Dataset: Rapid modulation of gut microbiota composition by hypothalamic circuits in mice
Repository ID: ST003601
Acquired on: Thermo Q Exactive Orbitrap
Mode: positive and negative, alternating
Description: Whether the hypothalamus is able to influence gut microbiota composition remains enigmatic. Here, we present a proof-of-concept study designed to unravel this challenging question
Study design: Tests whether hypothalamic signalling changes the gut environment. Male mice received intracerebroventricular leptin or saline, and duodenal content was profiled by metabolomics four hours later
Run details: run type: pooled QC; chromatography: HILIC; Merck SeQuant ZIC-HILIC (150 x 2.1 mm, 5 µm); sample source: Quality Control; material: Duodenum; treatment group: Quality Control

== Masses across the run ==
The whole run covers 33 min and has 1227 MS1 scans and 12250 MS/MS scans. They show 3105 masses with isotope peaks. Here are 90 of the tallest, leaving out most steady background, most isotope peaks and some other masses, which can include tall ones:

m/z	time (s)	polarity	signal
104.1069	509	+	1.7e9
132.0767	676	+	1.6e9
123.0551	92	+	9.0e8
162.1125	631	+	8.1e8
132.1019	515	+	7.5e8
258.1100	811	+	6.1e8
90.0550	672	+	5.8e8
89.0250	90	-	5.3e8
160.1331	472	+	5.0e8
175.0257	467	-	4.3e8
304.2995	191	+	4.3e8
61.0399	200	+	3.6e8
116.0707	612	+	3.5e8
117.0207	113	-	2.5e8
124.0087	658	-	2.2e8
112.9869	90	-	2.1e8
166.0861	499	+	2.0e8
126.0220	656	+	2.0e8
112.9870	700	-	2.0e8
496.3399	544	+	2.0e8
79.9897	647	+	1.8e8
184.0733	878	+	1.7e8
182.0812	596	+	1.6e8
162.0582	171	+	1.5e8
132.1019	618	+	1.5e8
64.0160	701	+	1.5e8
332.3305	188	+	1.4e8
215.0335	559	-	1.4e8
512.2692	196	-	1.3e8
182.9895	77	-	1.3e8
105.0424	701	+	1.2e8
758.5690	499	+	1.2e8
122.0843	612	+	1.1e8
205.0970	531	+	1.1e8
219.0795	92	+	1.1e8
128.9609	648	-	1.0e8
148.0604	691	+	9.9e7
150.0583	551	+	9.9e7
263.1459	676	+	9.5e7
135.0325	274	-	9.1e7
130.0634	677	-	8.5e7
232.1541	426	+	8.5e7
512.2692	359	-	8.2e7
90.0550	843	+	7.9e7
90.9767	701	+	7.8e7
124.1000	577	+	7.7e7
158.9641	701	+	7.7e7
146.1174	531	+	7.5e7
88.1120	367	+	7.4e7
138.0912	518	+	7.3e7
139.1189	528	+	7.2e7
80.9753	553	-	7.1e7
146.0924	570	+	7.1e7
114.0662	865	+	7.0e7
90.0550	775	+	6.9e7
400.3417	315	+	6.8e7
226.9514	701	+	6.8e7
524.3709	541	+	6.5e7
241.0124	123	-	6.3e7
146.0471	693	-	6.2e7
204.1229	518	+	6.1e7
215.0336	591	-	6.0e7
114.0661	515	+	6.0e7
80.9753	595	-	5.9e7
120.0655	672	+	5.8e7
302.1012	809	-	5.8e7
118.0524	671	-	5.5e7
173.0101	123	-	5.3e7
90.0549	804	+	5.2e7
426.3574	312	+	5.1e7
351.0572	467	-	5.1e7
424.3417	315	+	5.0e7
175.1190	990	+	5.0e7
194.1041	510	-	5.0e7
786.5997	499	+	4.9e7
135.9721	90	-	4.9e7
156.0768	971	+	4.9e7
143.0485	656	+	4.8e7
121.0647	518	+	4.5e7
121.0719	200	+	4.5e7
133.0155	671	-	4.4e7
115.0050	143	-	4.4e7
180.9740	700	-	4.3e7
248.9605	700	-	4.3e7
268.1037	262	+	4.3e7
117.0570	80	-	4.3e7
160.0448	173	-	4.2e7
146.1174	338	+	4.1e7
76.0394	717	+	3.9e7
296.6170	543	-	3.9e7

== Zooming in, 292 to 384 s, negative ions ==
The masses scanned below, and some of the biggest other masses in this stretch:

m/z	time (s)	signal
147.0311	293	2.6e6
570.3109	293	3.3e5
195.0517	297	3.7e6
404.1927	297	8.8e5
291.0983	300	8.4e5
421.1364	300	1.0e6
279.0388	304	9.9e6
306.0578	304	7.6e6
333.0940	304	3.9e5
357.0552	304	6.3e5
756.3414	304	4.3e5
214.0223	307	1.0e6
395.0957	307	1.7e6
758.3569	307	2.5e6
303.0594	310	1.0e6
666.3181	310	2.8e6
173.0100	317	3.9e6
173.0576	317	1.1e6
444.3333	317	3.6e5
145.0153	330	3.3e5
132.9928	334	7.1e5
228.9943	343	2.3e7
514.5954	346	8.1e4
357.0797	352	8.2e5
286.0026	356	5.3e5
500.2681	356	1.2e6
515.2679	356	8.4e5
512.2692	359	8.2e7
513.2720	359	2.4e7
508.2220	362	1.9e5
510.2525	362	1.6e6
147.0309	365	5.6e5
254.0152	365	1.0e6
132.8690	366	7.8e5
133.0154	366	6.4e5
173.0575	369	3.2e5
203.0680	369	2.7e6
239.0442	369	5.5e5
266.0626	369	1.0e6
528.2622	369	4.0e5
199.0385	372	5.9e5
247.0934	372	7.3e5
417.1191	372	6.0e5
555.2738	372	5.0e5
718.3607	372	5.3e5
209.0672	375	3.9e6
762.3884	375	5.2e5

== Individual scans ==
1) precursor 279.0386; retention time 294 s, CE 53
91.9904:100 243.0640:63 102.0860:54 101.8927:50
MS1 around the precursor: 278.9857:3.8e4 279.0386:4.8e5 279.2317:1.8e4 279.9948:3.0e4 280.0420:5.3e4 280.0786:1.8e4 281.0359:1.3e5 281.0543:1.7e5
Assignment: Best ion formula, uncertain: C9H12ClN2O6-. This scan alone may not settle the call.

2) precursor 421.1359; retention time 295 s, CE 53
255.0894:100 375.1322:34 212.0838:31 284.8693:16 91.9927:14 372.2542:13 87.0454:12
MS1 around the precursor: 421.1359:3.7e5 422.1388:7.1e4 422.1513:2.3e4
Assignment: Composition C18H21N4O8-; not identified further. Estimated probability 0.99.
Fragment ions:
m/z 375.1322 C17H19N4O6- (loss of CH2O2)
m/z 255.0894 C13H11N4O2-
m/z 212.0838 C12H10N3O-
m/z 87.0454 C4H7O2-

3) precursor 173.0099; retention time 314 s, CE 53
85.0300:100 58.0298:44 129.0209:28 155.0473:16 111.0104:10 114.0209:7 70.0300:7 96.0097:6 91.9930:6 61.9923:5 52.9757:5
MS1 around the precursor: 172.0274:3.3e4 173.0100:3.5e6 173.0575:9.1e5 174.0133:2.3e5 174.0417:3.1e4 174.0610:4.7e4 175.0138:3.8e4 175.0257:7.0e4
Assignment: Ion C6H5O6-, likely [M-H]- of C6H6O6; structure open. Estimated probability 0.90.
Fragment ions:
m/z 85.0300 C4H5O2- (loss of C2O4)
Possible structures for C6H6O6 [M-H]- (probability):
Aconitic acid, O=C(O)C=C(CC(=O)O)C(=O)O, p=28%
not listed, p=72%

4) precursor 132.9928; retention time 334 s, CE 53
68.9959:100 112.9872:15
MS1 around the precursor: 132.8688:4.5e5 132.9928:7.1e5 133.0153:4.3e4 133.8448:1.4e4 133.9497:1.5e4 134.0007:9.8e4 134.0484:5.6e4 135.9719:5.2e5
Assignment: Best ion formula, uncertain: C7HO3-. This scan alone may not settle the call. Some main peaks are unassigned, so the spectrum may be mixed.

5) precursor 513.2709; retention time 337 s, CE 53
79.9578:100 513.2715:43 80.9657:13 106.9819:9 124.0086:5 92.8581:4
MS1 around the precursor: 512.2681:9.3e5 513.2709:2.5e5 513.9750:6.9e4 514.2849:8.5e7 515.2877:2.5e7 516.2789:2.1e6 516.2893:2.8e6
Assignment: Ion C26H42NO7S-, likely [M-H]- of C26H43NO7S; structure open. What was isolated is the M+1 isotope of that ion. Estimated probability 0.73.

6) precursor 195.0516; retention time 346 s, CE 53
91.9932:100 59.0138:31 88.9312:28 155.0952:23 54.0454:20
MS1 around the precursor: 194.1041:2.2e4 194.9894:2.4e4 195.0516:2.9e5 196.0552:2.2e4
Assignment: Best ion formula, uncertain: C6H11O7-. This scan alone may not settle the call. Some main peaks are unassigned, so the spectrum may be mixed.

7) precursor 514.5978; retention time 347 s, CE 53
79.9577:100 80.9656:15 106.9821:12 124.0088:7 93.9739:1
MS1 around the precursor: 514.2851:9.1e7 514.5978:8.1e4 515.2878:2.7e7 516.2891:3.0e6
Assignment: Reads as inorganic or metal-containing ion. Estimated probability 0.80. The spectrum may be mixed.

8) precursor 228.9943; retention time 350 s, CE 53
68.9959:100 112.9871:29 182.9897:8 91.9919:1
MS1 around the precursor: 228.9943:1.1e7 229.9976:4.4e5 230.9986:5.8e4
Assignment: Best ion formula, uncertain: C4H3F6O4-. Estimated probability 0.84.
Fragment ions:
m/z 182.9897 C3HF6O2- (loss of CH2O2)
m/z 68.9959 CF3-

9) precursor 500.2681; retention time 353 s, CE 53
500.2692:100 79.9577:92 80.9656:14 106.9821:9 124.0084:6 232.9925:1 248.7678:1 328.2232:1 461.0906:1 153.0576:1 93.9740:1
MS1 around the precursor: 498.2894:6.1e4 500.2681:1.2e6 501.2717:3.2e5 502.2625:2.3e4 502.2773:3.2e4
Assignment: Likely CC(CC(=O)NCCS(=O)(=O)O)C1CCC2C3C(O)CC4CC(O)CCC4(C)C3CC(O)C12C or a close isomer (C25H43NO7S, [M-H]-). Estimated probability 0.84.
Fragment ions:
m/z 500.2692 C25H42NO7S- precursor
m/z 124.0084 C2H6NO3S-
m/z 80.9656 HO3S-
Possible structures for C25H43NO7S [M-H]- (probability):
CC(CC(=O)NCCS(=O)(=O)O)C1CCC2C3C(O)CC4CC(O)CCC4(C)C3CC(O)C12C, p=16%
CC(CC(=O)NCCS(=O)(=O)O)C1CCC2C3C(O)C(O)C4CC(O)CCC4(C)C3CCC12C (in silico), p=4%
CC12CCC(O)CC1CC(O)C1C2CC(O)C2(C)C(CCCC(=O)NCCS(=O)(=O)O)CCC12, p=3%
not listed, p=77%

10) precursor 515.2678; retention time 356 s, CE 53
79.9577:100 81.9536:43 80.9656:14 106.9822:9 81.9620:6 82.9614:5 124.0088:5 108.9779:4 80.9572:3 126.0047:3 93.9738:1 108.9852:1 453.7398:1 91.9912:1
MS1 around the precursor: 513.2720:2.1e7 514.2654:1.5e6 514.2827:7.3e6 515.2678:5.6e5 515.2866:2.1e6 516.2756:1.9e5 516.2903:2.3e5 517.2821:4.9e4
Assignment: Best ion formula, uncertain: C26H43O8S-. Estimated probability 0.79. The spectrum may be mixed.
Fragment ions:
m/z 80.9656 HO3S-
Possible structures for C26H44O8S [M-H]- (probability):
CC(CCC(=O)OCCS(=O)(=O)O)C1CCC2C3C(O)CC4CC(O)CCC4(C)C3CC(O)C12C, p=22%
CC(CCC(=O)OCCS(=O)(=O)O)C1CCC2C3C(O)C(O)C4CC(O)CCC4(C)C3CCC12C (in silico), p=3%
not listed, p=75%

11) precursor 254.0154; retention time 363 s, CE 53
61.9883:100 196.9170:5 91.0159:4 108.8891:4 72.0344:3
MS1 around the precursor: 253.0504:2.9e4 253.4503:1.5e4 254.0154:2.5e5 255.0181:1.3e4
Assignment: Tentative formulas, best first: C7H12NO5S2-, score 0.11.

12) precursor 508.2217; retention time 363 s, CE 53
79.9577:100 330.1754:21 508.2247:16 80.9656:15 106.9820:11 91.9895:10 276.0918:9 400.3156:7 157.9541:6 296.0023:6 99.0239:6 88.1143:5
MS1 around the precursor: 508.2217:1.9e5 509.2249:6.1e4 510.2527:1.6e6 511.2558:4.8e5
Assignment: Tentative formulas, best first: C22H38NO10S-, score 0.12.

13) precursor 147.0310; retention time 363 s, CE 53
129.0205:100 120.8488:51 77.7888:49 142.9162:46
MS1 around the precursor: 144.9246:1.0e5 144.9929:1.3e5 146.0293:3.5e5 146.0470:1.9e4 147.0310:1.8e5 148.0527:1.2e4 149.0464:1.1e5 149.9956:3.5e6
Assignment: Best ion formula, uncertain: C6H3N4O-. Some main peaks are unassigned, so the spectrum may be mixed.

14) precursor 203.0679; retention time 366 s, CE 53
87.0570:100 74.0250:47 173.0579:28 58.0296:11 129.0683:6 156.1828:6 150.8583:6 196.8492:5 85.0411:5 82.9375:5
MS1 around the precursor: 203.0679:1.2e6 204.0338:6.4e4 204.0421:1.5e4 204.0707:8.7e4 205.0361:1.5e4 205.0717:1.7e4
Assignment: Best ion formula, uncertain: C7H11N2O5-. Estimated probability 0.74. Class: Carboxylic acids and derivatives.
Fragment ions:
m/z 173.0579 C6H9N2O4- (loss of CH2O)
m/z 87.0570 C3H7N2O-
m/z 85.0411 C3H5N2O-
m/z 74.0250 C2H4NO2-
m/z 58.0296 C2H4NO-
Possible structures for C7H12N2O5 [M-H]- (probability):
2-[[(2S)-2-acetamido-3-hydroxypropanoyl]amino]acetic acid, CC(=O)NC(CO)C(=O)NCC(=O)O, p=25%
not listed, p=75%

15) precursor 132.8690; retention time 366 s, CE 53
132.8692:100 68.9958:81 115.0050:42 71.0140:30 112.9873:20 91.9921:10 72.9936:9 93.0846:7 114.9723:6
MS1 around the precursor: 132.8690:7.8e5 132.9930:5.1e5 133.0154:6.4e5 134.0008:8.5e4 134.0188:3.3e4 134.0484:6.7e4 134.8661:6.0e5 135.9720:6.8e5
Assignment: No annotation. The spectrum may be mixed.

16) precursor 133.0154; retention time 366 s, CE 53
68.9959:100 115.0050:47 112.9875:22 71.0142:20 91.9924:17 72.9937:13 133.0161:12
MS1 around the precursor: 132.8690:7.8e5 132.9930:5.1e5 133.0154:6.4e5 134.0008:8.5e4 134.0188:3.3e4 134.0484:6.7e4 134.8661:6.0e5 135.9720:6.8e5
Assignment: Best ion formula, uncertain: C5HN4O-. This scan alone may not settle the call. Some main peaks are unassigned, so the spectrum may be mixed. The spectrum may be mixed.

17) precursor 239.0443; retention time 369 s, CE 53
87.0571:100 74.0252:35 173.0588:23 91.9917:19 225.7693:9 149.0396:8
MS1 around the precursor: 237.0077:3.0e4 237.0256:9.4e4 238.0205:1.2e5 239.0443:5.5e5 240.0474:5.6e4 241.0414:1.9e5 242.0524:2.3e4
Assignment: Comes out with scan 14, and together they fit one molecule, C7H12N2O5, as [M-H]- there and [M+Cl]- here. Tentatively 2-[[(2S)-2-acetamido-3-hydroxypropanoyl]amino]acetic acid, CC(=O)NC(CO)C(=O)NCC(=O)O or a related isomer (C7H12N2O5, [M+Cl]-). Estimated probability 0.67.
Fragment ions:
m/z 91.9917 C2H3ClNO-
m/z 87.0571 C3H7N2O-
m/z 74.0252 C2H4NO2-

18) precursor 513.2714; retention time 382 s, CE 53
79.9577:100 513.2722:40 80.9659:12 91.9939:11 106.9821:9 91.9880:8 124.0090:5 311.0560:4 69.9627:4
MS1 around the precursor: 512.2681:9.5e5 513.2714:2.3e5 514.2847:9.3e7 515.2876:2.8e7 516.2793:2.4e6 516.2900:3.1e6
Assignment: Ion C26H42NO7S-, likely [M-H]- of C26H43NO7S; structure open. What was isolated is the M+1 isotope of that ion. Estimated probability 0.85.

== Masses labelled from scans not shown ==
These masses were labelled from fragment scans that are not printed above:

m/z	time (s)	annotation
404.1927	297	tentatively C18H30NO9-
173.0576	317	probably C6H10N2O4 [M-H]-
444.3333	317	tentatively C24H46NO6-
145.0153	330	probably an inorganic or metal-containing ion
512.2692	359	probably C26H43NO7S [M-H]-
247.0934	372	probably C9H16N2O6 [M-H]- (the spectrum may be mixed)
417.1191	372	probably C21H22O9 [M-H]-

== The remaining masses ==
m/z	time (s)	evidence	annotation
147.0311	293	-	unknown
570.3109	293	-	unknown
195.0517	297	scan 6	tentatively C6H11O7- (the spectrum may be mixed)
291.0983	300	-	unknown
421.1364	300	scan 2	C18H21N4O8-
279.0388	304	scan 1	tentatively C9H12ClN2O6-, which with 306.0578 and 357.0552 fits [M+Cl]- of C9H12N2O6
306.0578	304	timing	probably [M+NO3]- of the molecule that gives 279.0388 (tentatively C9H12N2O6)
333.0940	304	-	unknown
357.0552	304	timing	probably [M+CF3COO]- of the molecule that gives 279.0388 (tentatively C9H12N2O6)
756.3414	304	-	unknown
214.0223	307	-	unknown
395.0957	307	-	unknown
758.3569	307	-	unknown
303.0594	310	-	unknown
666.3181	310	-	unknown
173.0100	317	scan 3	probably C6H6O6 [M-H]-
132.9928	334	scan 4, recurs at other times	tentatively C7HO3- (the spectrum may be mixed) (perhaps background, or a peak's tail)
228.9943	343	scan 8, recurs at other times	tentatively C4H3F6O4- (perhaps background, or a peak's tail)
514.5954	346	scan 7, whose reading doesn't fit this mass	unknown
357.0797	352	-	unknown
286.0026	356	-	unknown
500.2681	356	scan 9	likely CC(CC(=O)NCCS(=O)(=O)O)C1CCC2C3C(O)CC4CC(O)CCC4(C)C3CC(O)C12C or an isomer, C25H43NO7S [M-H]-
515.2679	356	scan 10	tentatively C26H43O8S- (the spectrum may be mixed)
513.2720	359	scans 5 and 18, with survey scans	probably an isotope peak of 512.2692
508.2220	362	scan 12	unknown
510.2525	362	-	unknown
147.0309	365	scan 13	tentatively C6H3N4O- (the spectrum may be mixed)
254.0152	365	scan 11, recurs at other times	unknown (perhaps background, or a peak's tail)
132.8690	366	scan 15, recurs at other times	unknown (perhaps background, or a peak's tail)
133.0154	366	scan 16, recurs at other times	tentatively C5HN4O- (the spectrum may be mixed) (perhaps background, or a peak's tail)
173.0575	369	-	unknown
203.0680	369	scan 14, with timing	probably [M-H]- of the molecule that gives 239.0442 (C7H12N2O5)
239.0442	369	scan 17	tentatively 2-[[(2S)-2-acetamido-3-hydroxypropanoyl]amino]acetic acid or an isomer, C7H12N2O5 [M+Cl]-
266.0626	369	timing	probably [M+NO3]- of the molecule that gives 239.0442 (C7H12N2O5)
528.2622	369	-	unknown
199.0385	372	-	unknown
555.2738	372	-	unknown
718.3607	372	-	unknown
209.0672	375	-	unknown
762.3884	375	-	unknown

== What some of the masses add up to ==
- At 304 s, 3 masses probably come from one molecule, C9H12N2O6: 279.0388 [M+Cl]-, 306.0578 [M+NO3]- and 357.0552 [M+CF3COO]-.
- At 369 s, 3 masses probably come from one molecule, tentatively 2-[[(2S)-2-acetamido-3-hydroxypropanoyl]amino]acetic acid or an isomer (C7H12N2O5): 239.0442 [M+Cl]-, 203.0680 [M-H]- and 266.0626 [M+NO3]-.